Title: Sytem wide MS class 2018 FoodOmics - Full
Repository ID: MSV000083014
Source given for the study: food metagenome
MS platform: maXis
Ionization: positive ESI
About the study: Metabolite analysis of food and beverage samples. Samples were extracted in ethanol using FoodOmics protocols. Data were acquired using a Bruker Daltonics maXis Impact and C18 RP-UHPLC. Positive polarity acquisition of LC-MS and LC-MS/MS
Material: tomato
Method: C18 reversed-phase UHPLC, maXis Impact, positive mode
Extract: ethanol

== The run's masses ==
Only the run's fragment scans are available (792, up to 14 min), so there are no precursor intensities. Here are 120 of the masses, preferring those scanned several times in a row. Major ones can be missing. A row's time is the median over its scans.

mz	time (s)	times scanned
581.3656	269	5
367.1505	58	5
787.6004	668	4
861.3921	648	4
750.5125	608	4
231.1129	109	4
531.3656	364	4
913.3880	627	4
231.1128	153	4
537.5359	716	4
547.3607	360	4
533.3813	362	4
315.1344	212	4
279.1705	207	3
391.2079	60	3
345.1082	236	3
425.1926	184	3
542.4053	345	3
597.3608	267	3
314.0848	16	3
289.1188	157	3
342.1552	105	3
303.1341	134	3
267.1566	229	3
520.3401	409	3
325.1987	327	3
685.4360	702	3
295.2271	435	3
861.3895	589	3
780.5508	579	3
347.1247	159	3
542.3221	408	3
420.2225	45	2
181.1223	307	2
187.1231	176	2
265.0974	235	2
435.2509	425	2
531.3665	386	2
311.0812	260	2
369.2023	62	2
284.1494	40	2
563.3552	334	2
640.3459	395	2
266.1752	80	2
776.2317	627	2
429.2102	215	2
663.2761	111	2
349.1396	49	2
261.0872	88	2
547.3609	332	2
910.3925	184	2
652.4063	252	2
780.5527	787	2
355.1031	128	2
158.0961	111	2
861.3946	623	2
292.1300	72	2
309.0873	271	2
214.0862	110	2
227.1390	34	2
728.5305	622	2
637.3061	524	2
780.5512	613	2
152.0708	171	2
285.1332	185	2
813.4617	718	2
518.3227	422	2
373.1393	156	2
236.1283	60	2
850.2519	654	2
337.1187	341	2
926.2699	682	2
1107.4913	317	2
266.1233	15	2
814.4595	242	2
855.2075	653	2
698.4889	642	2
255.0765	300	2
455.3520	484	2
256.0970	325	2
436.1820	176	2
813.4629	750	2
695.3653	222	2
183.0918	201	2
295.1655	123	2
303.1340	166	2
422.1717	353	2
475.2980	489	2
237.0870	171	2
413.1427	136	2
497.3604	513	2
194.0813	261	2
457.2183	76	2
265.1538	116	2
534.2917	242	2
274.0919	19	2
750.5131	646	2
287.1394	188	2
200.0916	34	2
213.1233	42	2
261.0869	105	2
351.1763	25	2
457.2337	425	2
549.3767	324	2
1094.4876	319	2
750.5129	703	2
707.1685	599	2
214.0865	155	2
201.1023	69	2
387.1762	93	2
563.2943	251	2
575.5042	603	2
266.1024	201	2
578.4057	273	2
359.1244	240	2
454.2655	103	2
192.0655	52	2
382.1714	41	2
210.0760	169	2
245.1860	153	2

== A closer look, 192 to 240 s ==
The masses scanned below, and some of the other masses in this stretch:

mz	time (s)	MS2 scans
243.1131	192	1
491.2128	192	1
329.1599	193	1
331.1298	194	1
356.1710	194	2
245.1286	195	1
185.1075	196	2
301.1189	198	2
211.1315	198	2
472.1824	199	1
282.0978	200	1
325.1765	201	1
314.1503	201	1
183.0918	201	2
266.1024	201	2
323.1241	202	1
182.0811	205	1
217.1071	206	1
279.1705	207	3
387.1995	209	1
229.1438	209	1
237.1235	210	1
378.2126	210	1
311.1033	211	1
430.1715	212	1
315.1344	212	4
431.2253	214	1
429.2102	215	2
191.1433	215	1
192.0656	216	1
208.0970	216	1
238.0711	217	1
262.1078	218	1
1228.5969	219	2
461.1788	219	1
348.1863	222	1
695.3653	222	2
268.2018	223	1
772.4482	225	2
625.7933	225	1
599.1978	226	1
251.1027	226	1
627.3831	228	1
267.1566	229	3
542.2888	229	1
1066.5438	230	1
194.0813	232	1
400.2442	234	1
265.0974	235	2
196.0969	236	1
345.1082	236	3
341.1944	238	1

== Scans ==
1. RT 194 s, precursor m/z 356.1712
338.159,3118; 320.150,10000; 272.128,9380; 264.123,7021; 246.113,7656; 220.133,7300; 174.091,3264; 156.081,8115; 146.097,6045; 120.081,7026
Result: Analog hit: a known compound | O=CC(NC(Cc1ccccc1)C(=O)O)C(O)C(O)C(O)CO | [M+H]+ | delta +28.0313 | +C2H4. So [M+H]+ of C17H25NO7. The link is tentative.
Assigned peaks:
  338.159 = C17H24NO6+ (H2O lost)
  320.150 = C17H22NO5+ (2 H2O lost)
  272.128 = C16H18NO3+
  264.123 = C14H18NO4+ (C3H8O3 lost)
  246.113 = C14H16NO3+
  220.133 = C13H18NO2+ (C4H8O5 lost)
  174.091 = C11H12NO+ (C6H14O6 lost)
  156.081 = C11H10N+
  146.097 = C10H12N+
  120.081 = C8H10N+

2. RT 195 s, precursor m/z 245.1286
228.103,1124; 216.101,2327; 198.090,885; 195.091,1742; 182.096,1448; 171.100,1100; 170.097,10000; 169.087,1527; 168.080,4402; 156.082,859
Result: Composition C14H17N2O2+; not identified further. Confidence 1.00.
Assigned peaks:
  228.103 = C14H14NO2+ (NH3 lost)
  216.101 = C13H14NO2+ (CH3N lost)
  198.090 = C13H12NO+ (CH5NO lost)
  195.091 = C13H11N2+
  182.096 = C13H12N+ (CH5NO2 lost)
  170.097 = C12H12N+ (C2H5NO2 lost)
  168.080 = C12H10N+ (C2H7NO2 lost)
  156.082 = C11H10N+ (C3H7NO2 lost)

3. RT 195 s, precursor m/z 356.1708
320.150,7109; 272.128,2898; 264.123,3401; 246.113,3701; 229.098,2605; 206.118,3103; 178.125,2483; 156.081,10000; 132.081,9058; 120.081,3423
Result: Likely formula C17H25NO7 ([M+H]+, ion C17H26NO7+). Confidence 0.93.
Assigned peaks:
  320.150 = C17H22NO5+ (2 H2O lost)
  272.128 = C16H18NO3+
  264.123 = C14H18NO4+ (C3H8O3 lost)
  246.113 = C14H16NO3+
  206.118 = C12H16NO2+ (C5H10O5 lost)
  156.081 = C11H10N+
  132.081 = C9H10N+
  120.081 = C8H10N+

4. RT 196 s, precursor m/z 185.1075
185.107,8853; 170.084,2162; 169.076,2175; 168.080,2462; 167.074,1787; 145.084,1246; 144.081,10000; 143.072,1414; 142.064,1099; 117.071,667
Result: Best ion formula, uncertain: C12H13N2+. The call may need more than this one scan. Confidence 0.63.
Assigned peaks:
  185.107 = C12H13N2+ (precursor)
  170.084 = C11H10N2+•
  169.076 = C11H9N2+ (CH4 lost)
  168.080 = C12H10N+ (NH3 lost)
  167.074 = C12H9N+•
  144.081 = C10H10N+ (C2H3N lost)
  142.064 = C10H8N+ (C2H5N lost)
  117.071 = C9H9+ (C3H4N2 lost)

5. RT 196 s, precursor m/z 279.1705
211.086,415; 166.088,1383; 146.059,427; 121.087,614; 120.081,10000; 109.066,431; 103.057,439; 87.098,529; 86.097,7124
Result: [M+H]+ of H-Leu-Phe-OH (C15H22N2O3); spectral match. CC(C)CC(N)C(=O)NC(Cc1ccccc1)C(=O)O Isomers are not excluded.
Assigned peaks:
  120.081 = C8H10N+ (C7H13NO3 lost)
  86.097 = C5H12N+ (C10H11NO3 lost)

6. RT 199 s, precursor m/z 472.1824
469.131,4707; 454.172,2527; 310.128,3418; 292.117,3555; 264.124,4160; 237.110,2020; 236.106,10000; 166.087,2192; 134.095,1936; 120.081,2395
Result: Best ion formula, uncertain: C21H30NO11+. Confidence 0.80.
Assigned peaks:
  454.172 = C21H28NO10+ (H2O lost)
  310.128 = C15H20NO6+ (C6H10O5 lost)
  292.117 = C15H18NO5+ (C6H12O6 lost)
  236.106 = C16H14NO+
  166.087 = C9H12NO2+
  120.081 = C8H10N+

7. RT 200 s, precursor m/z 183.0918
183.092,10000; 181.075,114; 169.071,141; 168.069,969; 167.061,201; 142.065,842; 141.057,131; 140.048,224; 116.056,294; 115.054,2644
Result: Composition C12H11N2+; not identified further. Confidence 1.00. Class: Harmala alkaloids.
Assigned peaks:
  183.092 = C12H11N2+ (precursor)
  168.069 = C11H8N2+•
  167.061 = C11H7N2+ (CH4 lost)
  142.065 = C10H8N+ (C2H3N lost)
  115.054 = C9H7+ (C3H4N2 lost)

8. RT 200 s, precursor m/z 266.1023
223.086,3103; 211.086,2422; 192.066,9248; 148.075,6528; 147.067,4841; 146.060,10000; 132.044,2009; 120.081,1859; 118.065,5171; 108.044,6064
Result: Likely formula C13H15NO5 ([M+H]+, ion C13H16NO5+). Confidence 0.90.
Assigned peaks:
  192.066 = C10H10NO3+ (C3H6O2 lost)
  148.075 = C9H10NO+ (C4H6O4 lost)
  146.060 = C9H8NO+ (C4H8O4 lost)
  132.044 = C8H6NO+ (C5H10O4 lost)
  120.081 = C8H10N+ (C5H6O5 lost)
  118.065 = C8H8N+ (C5H8O5 lost)
  108.044 = C6H6NO+ (C7H10O4 lost)

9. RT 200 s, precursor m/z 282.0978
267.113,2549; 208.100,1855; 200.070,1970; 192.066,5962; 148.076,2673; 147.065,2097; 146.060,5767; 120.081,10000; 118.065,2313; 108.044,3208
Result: Best ion formula, uncertain: C13H16NO6+. Confidence 0.59.
Assigned peaks:
  200.070 = C12H10NO2+
  192.066 = C10H10NO3+ (C3H6O3 lost)
  148.076 = C9H10NO+ (C4H6O5 lost)
  146.060 = C9H8NO+ (C4H8O5 lost)
  120.081 = C8H10N+ (C5H6O6 lost)
  118.065 = C8H8N+ (C5H8O6 lost)
  108.044 = C6H6NO+ (C7H10O5 lost)
Ranked candidates for C13H15NO6 [M+H]+:
  CCOC(=O)CN1CC23C=CC(O2)C(C(=O)O)C3C1=O 0.12
  O=C(O)CC(O)C(=O)NC(Cc1ccccc1)C(=O)O (in silico) 0.05
  none of these 0.83

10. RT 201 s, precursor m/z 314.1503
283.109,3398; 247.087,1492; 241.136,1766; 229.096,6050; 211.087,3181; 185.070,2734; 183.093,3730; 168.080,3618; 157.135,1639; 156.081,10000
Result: Likely formula C17H19N3O3 ([M+H]+, ion C17H20N3O3+). Confidence 0.85.
Assigned peaks:
  283.109 = C16H15N2O3+ (CH5N lost)
  247.087 = C16H11N2O+
  229.096 = C13H13N2O2+ (C4H7NO lost)
  211.087 = C13H11N2O+ (C4H9NO2 lost)
  185.070 = C11H9N2O+ (C6H11NO2 lost)
  168.080 = C12H10N+ (C5H10N2O3 lost)
  156.081 = C11H10N+ (C6H10N2O3 lost)
Ranked candidates for C17H19N3O3 [M+H]+:
  CC1c2[nH]c3ccccc3c2CC2C(=O)N(CCO)CC(=O)N21 0.24
  COCCN1C(=O)C2Cc3c([nH]c4ccccc34)C(C)N2C1=O (in silico) 0.07
  none of these 0.69

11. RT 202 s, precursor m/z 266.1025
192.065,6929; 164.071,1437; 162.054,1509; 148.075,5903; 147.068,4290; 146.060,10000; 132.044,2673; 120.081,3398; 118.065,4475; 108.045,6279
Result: Likely formula C13H15NO5 ([M+H]+, ion C13H16NO5+). Confidence 0.90.
Assigned peaks:
  192.065 = C10H10NO3+ (C3H6O2 lost)
  164.071 = C9H10NO2+ (C4H6O3 lost)
  162.054 = C9H8NO2+ (C4H8O3 lost)
  148.075 = C9H10NO+ (C4H6O4 lost)
  147.068 = C9H9NO+•
  146.060 = C9H8NO+ (C4H8O4 lost)
  132.044 = C8H6NO+ (C5H10O4 lost)
  120.081 = C8H10N+ (C5H6O5 lost)
  118.065 = C8H8N+ (C5H8O5 lost)
  108.045 = C6H6NO+ (C7H10O4 lost)

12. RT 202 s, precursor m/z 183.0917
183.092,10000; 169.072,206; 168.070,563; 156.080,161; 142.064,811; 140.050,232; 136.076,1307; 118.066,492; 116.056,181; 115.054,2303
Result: Composition C12H11N2+; not identified further. Confidence 1.00. Class: Harmala alkaloids.
Assigned peaks:
  183.092 = C12H11N2+ (precursor)
  156.080 = C11H10N+ (HCN lost)
  140.050 = C10H6N+ (C2H5N lost)
  118.066 = C8H8N+ (C4H3N lost)
  115.054 = C9H7+ (C3H4N2 lost)

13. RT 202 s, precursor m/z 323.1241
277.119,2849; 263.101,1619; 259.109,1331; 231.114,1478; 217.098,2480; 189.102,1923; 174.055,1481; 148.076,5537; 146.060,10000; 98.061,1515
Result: Likely formula C15H18N2O6 ([M+H]+, ion C15H19N2O6+). Confidence 0.92.
Assigned peaks:
  277.119 = C14H17N2O4+ (CH2O2 lost)
  259.109 = C14H15N2O3+ (CH2O2 + H2O lost)
  217.098 = C12H13N2O2+ (C3H6O4 lost)
  189.102 = C11H13N2O+ (C4H6O5 lost)
  174.055 = C10H8NO2+ (C5H11NO4 lost)
  148.076 = C9H10NO+ (C6H9NO5 lost)
  146.060 = C9H8NO+ (C6H11NO5 lost)
  98.061 = C5H8NO+

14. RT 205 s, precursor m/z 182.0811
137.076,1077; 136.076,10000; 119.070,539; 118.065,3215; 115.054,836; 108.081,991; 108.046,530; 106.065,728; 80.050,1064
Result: Likely formula C9H11NO3 ([M+H]+, ion C9H12NO3+). Confidence 0.93.
Assigned peaks:
  136.076 = C8H10NO+ (CH2O2 lost)
  118.065 = C8H8N+ (CH2O2 + H2O lost)
  108.081 = C7H10N+ (C2H2O3 lost)
  106.065 = C7H8N+ (C2H4O3 lost)
  80.050 = C5H6N+ (C4H6O3 lost)
Ranked candidates for C9H11NO3 [M+H]+:
  4-(2-Formyl-1H-pyrrol-1-yl)butanoic acid, O=Cc1cccn1CCCC(=O)O 0.08
  4-(3-formylpyrrol-1-yl)butanoic acid, O=Cc1ccn(CCCC(=O)O)c1 0.03
  none of these 0.89

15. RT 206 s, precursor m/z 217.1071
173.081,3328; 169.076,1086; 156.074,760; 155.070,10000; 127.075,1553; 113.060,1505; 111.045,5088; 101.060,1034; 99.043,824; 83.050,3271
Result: [M+H]+ of C10H16O5; best candidate, uncertain: Lactone G (AA-DEG), O=C1CCCCC(=O)OCCOCCO1. Confidence 0.61.
Assigned peaks:
  173.081 = C8H13O4+ (C2H4O lost)
  155.070 = C8H11O3+ (C2H6O2 lost)
  127.075 = C7H11O2+ (C3H6O3 lost)
  113.060 = C6H9O2+ (C4H8O3 lost)
  111.045 = C6H7O2+ (C4H10O3 lost)
  101.060 = C5H9O2+ (C5H8O3 lost)
  99.043 = C5H7O2+ (C5H10O3 lost)
  83.050 = C5H7O+ (C5H10O4 lost)
Ranked candidates for C10H16O5 [M+H]+:
  Lactone G (AA-DEG), O=C1CCCCC(=O)OCCOCCO1 0.61
  none of these 0.39

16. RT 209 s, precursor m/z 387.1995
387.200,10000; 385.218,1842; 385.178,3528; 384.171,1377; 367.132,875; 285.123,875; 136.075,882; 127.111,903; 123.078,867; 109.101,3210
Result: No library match. Formula: undetermined. Small ions: 109.101 C8H13+.

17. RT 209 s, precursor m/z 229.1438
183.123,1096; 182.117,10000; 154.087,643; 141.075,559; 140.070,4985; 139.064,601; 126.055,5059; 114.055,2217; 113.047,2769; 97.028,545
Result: Best ion formula, uncertain: C12H21O4+. The call may need more than this one scan. Some main peaks are unassigned, so the spectrum may be mixed.

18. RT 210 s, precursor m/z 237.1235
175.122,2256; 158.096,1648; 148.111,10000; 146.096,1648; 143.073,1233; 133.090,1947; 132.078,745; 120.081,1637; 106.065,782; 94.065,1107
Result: Best ion formula, uncertain: C12H17N2O3+. This ion alone may not settle the call. Confidence 0.65.
Assigned peaks:
  175.122 = C11H15N2+ (CH2O3 lost)
  158.096 = C11H12N+ (CH5NO3 lost)
  148.111 = C10H14N+ (C2H3NO3 lost)
  146.096 = C10H12N+ (C2H5NO3 lost)
  143.073 = C10H9N+•
  120.081 = C8H10N+ (C4H7NO3 lost)
  106.065 = C7H8N+ (C5H9NO3 lost)
  94.065 = C6H8N+ (C6H9NO3 lost)

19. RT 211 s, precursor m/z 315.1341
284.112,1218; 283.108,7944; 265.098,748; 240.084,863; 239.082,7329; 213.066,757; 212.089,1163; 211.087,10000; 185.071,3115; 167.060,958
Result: Likely formula C17H18N2O4 ([M+H]+, ion C17H19N2O4+). Confidence 0.96.
Assigned peaks:
  283.108 = C16H15N2O3+ (CH4O lost)
  265.098 = C16H13N2O2+
  239.082 = C14H11N2O2+ (C3H8O2 lost)
  213.066 = C12H9N2O2+ (C5H10O2 lost)
  211.087 = C13H11N2O+ (C4H8O3 lost)
  185.071 = C11H9N2O+ (C6H10O3 lost)
  167.060 = C11H7N2+ (C6H12O4 lost)
Ranked candidates for C17H18N2O4 [M+H]+:
  COC(CC(=O)c1nccc2c1[nH]c1ccccc12)C(O)CO (in silico) 0.18
  none of these 0.82

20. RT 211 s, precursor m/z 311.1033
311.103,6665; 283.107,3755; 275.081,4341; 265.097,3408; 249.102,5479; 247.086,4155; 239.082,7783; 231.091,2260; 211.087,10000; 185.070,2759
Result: Reads as metal adduct ion. Confidence 0.69.

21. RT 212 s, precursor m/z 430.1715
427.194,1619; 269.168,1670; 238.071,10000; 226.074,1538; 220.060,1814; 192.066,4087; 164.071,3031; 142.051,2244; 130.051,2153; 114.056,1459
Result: Best ion formula, uncertain: C19H28NO10+. Confidence 0.53.
Assigned peaks:
  238.071 = C11H12NO5+ (C8H16O5 lost)
  220.060 = C11H10NO4+
  192.066 = C10H10NO3+
  164.071 = C9H10NO2+
  142.051 = C6H8NO3+

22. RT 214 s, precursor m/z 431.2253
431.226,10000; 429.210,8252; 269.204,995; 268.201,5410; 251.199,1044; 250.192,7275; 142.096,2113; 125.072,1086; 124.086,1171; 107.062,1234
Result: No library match. Formula: undetermined. Small ions: 124.086 C6H10N3+.

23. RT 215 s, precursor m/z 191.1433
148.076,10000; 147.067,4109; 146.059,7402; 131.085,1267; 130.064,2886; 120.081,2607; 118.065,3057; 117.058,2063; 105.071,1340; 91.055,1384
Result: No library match. Formula: undetermined. Small ions: 131.085 C10H11+, 120.081 C8H10N+, 118.065 C8H8N+. Possible markers: 120.081 (phenylalanine immonium).

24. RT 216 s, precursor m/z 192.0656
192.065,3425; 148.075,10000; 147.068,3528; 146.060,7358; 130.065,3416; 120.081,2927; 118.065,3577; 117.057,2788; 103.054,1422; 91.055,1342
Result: Composition C10H10NO3+; not identified further. Confidence 1.00.
Assigned peaks:
  192.065 = C10H10NO3+ (precursor)
  148.075 = C9H10NO+ (CO2 lost)
  147.068 = C9H9NO+•
  146.060 = C9H8NO+ (CH2O2 lost)
  130.065 = C9H8N+ (CH2O3 lost)
  120.081 = C8H10N+ (C2O3 lost)
  118.065 = C8H8N+ (C2H2O3 lost)
  117.057 = C8H7N+•
  103.054 = C8H7+ (C2H3NO3 lost)
  91.055 = C7H7+ (C3H3NO3 lost)

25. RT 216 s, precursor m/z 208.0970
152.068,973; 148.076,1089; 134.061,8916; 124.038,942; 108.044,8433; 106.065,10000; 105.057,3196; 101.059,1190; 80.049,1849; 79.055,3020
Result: Composition C11H14NO3+; not identified further. Confidence 1.00.
Assigned peaks:
  148.076 = C9H10NO+ (C2H4O2 lost)
  134.061 = C8H8NO+ (C3H6O2 lost)
  108.044 = C6H6NO+ (C5H8O2 lost)
  106.065 = C7H8N+ (C4H6O3 lost)
  105.057 = C7H7N+•
  80.049 = C5H6N+ (C6H8O3 lost)
  79.055 = C6H7+ (C5H7NO3 lost)

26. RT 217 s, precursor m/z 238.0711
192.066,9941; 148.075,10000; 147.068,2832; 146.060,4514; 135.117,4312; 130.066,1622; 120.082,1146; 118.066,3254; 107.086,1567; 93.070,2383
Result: Likely formula C11H11NO5 ([M+H]+, ion C11H12NO5+). Confidence 0.95.
Assigned peaks:
  192.066 = C10H10NO3+ (CH2O2 lost)
  148.075 = C9H10NO+ (C2H2O4 lost)
  147.068 = C9H9NO+•
  146.060 = C9H8NO+ (C2H4O4 lost)
  130.066 = C9H8N+ (C2H4O5 lost)
  118.066 = C8H8N+ (C3H4O5 lost)
  107.086 = C8H11+ (C3HNO5 lost)
  93.070 = C7H9+ (C4H3NO5 lost)

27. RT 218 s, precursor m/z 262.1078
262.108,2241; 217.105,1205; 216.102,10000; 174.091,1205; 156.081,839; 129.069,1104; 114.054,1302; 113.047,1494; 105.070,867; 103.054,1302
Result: Likely formula C14H15NO4 ([M+H]+, ion C14H16NO4+). Confidence 0.99.
Assigned peaks:
  262.108 = C14H16NO4+ (precursor)
  216.102 = C13H14NO2+ (CH2O2 lost)
  174.091 = C11H12NO+ (C3H4O3 lost)
  156.081 = C11H10N+ (C3H6O4 lost)
  129.069 = C10H9+ (C4H7NO4 lost)
  114.054 = C5H8NO2+ (C9H8O2 lost)
  105.070 = C8H9+ (C6H7NO4 lost)
  103.054 = C8H7+ (C6H9NO4 lost)

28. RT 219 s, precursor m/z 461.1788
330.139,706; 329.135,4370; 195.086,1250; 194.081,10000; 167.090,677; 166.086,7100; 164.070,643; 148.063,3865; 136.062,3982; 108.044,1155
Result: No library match. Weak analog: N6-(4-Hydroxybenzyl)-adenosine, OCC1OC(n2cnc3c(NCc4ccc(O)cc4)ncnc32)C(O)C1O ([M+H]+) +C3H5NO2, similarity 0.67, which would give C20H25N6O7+. Formula: undetermined. Mass differences fit C5H8O4 to 329.135.

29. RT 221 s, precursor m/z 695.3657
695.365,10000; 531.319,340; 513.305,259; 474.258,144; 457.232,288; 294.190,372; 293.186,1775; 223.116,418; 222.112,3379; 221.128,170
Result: Likely formula C37H50N4O9 ([M+H]+, ion C37H51N4O9+). Confidence 0.99.
Assigned peaks:
  695.365 = C37H51N4O9+ (precursor)
  474.258 = C25H36N3O6+
  457.232 = C25H33N2O6+
  293.186 = C16H25N2O3+
  222.112 = C12H16NO3+
  221.128 = C12H17N2O2+
Ranked candidates for C37H50N4O9 [M+H]+:
  NCCCN(CCCCN(CCCNC(=O)CCc1ccc(O)c(O)c1)C(=O)CCc1ccc(O)c(O)c1)C(=O)CCc1ccc(O)c(O)c1 0.19
  O=C(CCc1ccc(O)c(O)c1)NCCCNCCCCN(CCCNC(=O)CCc1ccc(O)c(O)c1)C(=O)CCc1ccc(O)c(O)c1 (in silico) 0.19
  none of these 0.62

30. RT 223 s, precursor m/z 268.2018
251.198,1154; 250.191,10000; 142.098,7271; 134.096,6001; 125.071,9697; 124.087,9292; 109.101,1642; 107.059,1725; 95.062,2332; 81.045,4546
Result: [M+H]+ of C14H25N3O2; best candidate, uncertain: CCCCCCCC(=O)NC(CO)Cc1cnc[nH]1. Confidence 0.62.
Assigned peaks:
  250.191 = C14H24N3O+ (H2O lost)
  142.098 = C6H12N3O+ (C8H14O lost)
  134.096 = C9H12N+ (C5H14N2O2 lost)
  125.071 = C6H9N2O+ (C8H17NO lost)
  124.087 = C6H10N3+ (C8H16O2 lost)
  109.101 = C8H13+ (C6H13N3O2 lost)
  81.045 = C4H5N2+ (C10H21NO2 lost)
Ranked candidates for C14H25N3O2 [M+H]+:
  CCCCCCCC(=O)NC(CO)Cc1cnc[nH]1 0.62
  none of these 0.38

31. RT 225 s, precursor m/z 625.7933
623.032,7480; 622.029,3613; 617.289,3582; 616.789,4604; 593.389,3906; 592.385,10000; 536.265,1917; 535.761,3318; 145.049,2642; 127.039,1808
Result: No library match. Formula: undetermined. Small ions: 127.039 C6H7O3+.

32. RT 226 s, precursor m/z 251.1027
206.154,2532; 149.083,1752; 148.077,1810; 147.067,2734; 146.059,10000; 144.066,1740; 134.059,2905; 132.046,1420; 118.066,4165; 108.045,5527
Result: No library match. Formula: undetermined. Small ions: 147.067 C7H7N4+, 144.066 C6H10NO3+, 108.045 C6H6NO+.

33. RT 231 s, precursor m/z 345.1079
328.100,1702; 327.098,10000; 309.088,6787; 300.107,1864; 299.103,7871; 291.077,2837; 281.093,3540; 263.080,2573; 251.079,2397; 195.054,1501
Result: Likely formula C17H16N2O6 ([M+H]+, ion C17H17N2O6+). Confidence 0.99.
Assigned peaks:
  327.098 = C17H15N2O5+ (H2O lost)
  309.088 = C17H13N2O4+ (2 H2O lost)
  299.103 = C16H15N2O4+ (CH2O2 lost)
  291.077 = C17H11N2O3+ (3 H2O lost)
  281.093 = C16H13N2O3+ (CH2O2 + H2O lost)
  263.080 = C16H11N2O2+
  251.079 = C12H13NO5+•

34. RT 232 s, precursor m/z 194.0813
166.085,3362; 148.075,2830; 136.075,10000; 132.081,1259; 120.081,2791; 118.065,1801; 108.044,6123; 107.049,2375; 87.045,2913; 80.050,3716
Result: Composition C10H12NO3+; not identified further. Confidence 0.99.
Assigned peaks:
  148.075 = C9H10NO+ (CH2O2 lost)
  136.075 = C8H10NO+ (C2H2O2 lost)
  132.081 = C9H10N+ (CH2O3 lost)
  120.081 = C8H10N+ (C2H2O3 lost)
  118.065 = C8H8N+ (C2H4O3 lost)
  108.044 = C6H6NO+ (C4H6O2 lost)
  107.049 = C7H7O+ (C3H5NO2 lost)
  87.045 = C4H7O2+ (C6H5NO lost)
  80.050 = C5H6N+ (C5H6O3 lost)

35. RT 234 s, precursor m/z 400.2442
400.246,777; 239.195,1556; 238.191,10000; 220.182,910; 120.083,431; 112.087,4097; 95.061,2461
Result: Likely formula C19H33N3O6 ([M+H]+, ion C19H34N3O6+). Confidence 0.93.
Assigned peaks:
  400.246 = C19H34N3O6+ (precursor)
  238.191 = C13H24N3O+ (C6H10O5 lost)
  112.087 = C5H10N3+
  95.061 = C5H7N2+
Ranked candidates for C19H33N3O6 [M+H]+:
  CCCCCCCC(=O)NCCc1cncn1C1OC(CO)C(O)C(O)C1O (in silico) 0.18
  none of these 0.82

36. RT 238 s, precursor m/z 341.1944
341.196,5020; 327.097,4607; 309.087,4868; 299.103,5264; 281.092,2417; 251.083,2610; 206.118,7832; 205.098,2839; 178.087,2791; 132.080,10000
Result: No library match. Formula: undetermined. Small ions: 132.080 C9H10N+.

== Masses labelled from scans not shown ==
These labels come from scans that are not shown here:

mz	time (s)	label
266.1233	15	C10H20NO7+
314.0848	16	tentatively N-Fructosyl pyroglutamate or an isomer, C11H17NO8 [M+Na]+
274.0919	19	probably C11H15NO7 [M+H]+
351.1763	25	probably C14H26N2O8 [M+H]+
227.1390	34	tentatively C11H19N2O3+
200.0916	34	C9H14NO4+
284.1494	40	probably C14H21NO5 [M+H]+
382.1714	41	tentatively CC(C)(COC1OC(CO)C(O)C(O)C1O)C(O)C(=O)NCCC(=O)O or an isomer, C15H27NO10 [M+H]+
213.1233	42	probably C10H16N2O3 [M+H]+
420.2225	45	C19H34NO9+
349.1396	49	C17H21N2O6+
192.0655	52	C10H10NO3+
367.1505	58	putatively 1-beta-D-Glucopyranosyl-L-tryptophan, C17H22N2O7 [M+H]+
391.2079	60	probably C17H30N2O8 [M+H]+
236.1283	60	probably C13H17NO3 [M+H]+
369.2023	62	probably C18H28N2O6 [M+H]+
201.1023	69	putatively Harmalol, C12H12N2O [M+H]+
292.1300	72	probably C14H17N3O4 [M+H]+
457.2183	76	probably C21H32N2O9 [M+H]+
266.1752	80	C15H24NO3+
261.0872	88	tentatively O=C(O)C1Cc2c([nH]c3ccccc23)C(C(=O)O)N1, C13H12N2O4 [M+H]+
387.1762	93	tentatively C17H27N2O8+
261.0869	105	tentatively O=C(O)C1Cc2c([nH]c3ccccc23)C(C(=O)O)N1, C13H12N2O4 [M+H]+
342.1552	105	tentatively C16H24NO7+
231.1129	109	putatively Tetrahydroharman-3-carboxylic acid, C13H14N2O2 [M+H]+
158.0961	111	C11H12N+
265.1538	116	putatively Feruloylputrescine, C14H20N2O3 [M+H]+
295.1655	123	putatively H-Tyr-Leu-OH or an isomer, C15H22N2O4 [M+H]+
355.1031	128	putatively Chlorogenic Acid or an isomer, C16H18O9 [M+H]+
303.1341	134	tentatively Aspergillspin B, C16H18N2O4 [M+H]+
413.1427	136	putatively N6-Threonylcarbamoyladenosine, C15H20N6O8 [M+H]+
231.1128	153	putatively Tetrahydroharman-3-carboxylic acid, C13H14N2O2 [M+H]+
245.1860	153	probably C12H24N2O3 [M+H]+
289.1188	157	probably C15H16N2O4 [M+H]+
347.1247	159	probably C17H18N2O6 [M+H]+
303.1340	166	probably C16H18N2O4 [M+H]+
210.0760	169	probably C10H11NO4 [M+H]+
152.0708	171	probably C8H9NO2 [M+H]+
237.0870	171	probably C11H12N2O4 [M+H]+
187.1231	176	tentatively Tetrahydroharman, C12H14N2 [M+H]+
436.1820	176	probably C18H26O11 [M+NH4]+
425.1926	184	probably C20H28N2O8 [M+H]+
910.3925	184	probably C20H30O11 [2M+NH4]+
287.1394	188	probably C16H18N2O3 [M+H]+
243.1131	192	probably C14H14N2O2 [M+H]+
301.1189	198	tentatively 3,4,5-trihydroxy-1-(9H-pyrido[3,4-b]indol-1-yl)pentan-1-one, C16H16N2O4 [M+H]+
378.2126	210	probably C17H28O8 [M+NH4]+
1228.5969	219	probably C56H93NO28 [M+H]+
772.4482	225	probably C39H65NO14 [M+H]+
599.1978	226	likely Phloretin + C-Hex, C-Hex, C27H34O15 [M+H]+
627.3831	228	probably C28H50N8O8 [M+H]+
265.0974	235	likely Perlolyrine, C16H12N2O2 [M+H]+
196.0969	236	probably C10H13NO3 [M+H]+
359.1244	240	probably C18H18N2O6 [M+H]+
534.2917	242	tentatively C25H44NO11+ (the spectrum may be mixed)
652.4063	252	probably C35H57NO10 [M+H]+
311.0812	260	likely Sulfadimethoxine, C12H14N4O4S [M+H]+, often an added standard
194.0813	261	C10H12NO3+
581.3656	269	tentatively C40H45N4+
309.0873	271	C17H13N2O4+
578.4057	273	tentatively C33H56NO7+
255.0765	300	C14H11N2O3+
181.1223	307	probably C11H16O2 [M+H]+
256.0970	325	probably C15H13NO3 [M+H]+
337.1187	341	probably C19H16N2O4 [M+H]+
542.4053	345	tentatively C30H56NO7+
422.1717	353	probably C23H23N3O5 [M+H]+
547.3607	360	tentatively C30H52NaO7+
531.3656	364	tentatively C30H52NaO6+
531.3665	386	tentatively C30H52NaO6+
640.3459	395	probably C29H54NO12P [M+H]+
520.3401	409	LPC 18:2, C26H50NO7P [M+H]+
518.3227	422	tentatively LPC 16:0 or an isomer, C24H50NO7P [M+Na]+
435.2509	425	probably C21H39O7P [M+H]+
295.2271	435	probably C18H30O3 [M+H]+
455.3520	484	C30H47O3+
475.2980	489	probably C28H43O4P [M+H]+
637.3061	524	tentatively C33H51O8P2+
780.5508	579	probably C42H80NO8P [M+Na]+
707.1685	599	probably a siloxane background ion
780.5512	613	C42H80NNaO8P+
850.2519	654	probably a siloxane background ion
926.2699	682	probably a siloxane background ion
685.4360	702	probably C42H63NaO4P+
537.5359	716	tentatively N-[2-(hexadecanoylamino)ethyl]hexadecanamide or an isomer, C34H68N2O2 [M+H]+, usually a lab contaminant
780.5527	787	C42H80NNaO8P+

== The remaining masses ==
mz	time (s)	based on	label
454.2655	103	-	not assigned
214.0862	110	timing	probably [M+H-NH3]+ of the molecule that gives 231.1129 (putatively Tetrahydroharman-3-carboxylic acid)
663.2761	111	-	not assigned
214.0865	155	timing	probably [M+H-NH3]+ of the molecule that gives 231.1128 (putatively Tetrahydroharman-3-carboxylic acid)
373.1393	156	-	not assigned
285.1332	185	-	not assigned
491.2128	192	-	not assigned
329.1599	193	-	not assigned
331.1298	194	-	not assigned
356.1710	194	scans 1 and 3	probably C17H25NO7 [M+H]+
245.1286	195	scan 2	C14H17N2O2+
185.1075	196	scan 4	tentatively C12H13N2+
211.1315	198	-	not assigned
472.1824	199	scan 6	tentatively C21H30NO11+
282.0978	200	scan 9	tentatively C13H16NO6+
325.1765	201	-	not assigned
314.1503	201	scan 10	probably C17H19N3O3 [M+H]+
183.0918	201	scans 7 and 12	C12H11N2+
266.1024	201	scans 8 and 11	probably C13H15NO5 [M+H]+
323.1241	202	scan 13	probably C15H18N2O6 [M+H]+
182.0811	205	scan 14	probably C9H11NO3 [M+H]+
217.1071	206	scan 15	tentatively Lactone G (AA-DEG), C10H16O5 [M+H]+, usually a lab contaminant
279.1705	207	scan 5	putatively H-Leu-Phe-OH or an isomer, C15H22N2O3 [M+H]+
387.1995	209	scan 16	not assigned
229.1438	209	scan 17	tentatively C12H21O4+ (the spectrum may be mixed)
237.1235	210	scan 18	tentatively C12H17N2O3+
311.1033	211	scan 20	probably a metal adduct ion
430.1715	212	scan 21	tentatively C19H28NO10+
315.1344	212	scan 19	probably C17H18N2O4 [M+H]+
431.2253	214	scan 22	not assigned
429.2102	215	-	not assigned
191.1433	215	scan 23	not assigned
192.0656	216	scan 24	C10H10NO3+
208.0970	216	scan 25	C11H14NO3+
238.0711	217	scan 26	probably C11H11NO5 [M+H]+
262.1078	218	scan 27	probably C14H15NO4 [M+H]+
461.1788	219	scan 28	not assigned
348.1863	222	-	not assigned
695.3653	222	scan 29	probably C37H50N4O9 [M+H]+
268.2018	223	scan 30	tentatively CCCCCCCC(=O)NC(CO)Cc1cnc[nH]1, C14H25N3O2 [M+H]+
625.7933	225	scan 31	not assigned
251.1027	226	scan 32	not assigned
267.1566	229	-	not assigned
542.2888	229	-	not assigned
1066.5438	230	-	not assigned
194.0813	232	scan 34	C10H12NO3+
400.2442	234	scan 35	probably C19H33N3O6 [M+H]+
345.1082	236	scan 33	probably C17H16N2O6 [M+H]+
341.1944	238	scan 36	not assigned
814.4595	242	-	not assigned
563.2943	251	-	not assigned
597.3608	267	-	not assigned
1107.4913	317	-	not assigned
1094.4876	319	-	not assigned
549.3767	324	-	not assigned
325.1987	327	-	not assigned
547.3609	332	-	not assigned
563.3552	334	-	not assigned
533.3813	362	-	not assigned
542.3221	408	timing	probably [M+Na]+ of the molecule that gives 520.3401 (LPC 18:2)
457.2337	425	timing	probably [M+Na]+ of the molecule that gives 435.2509 (C21H39O7P)
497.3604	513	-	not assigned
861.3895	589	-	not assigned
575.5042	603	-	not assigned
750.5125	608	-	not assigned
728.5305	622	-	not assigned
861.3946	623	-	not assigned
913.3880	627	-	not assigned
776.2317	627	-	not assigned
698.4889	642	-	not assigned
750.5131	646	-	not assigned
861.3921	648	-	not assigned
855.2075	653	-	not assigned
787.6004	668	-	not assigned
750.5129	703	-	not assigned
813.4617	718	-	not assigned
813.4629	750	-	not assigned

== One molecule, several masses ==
- At 109 s, 2 masses probably come from one molecule, putatively Tetrahydroharman-3-carboxylic acid (C13H14N2O2): 231.1129 [M+H]+ and 214.0862 [M+H-NH3]+.
- At 153 s, 2 masses probably come from one molecule, putatively Tetrahydroharman-3-carboxylic acid (C13H14N2O2): 231.1128 [M+H]+ and 214.0865 [M+H-NH3]+.
- At 409 s, 2 masses probably come from one molecule, LPC 18:2 (C26H50NO7P): 520.3401 [M+H]+ and 542.3221 [M+Na]+.
- At 425 s, 2 masses probably come from one molecule, C21H39O7P: 435.2509 [M+H]+ and 457.2337 [M+Na]+.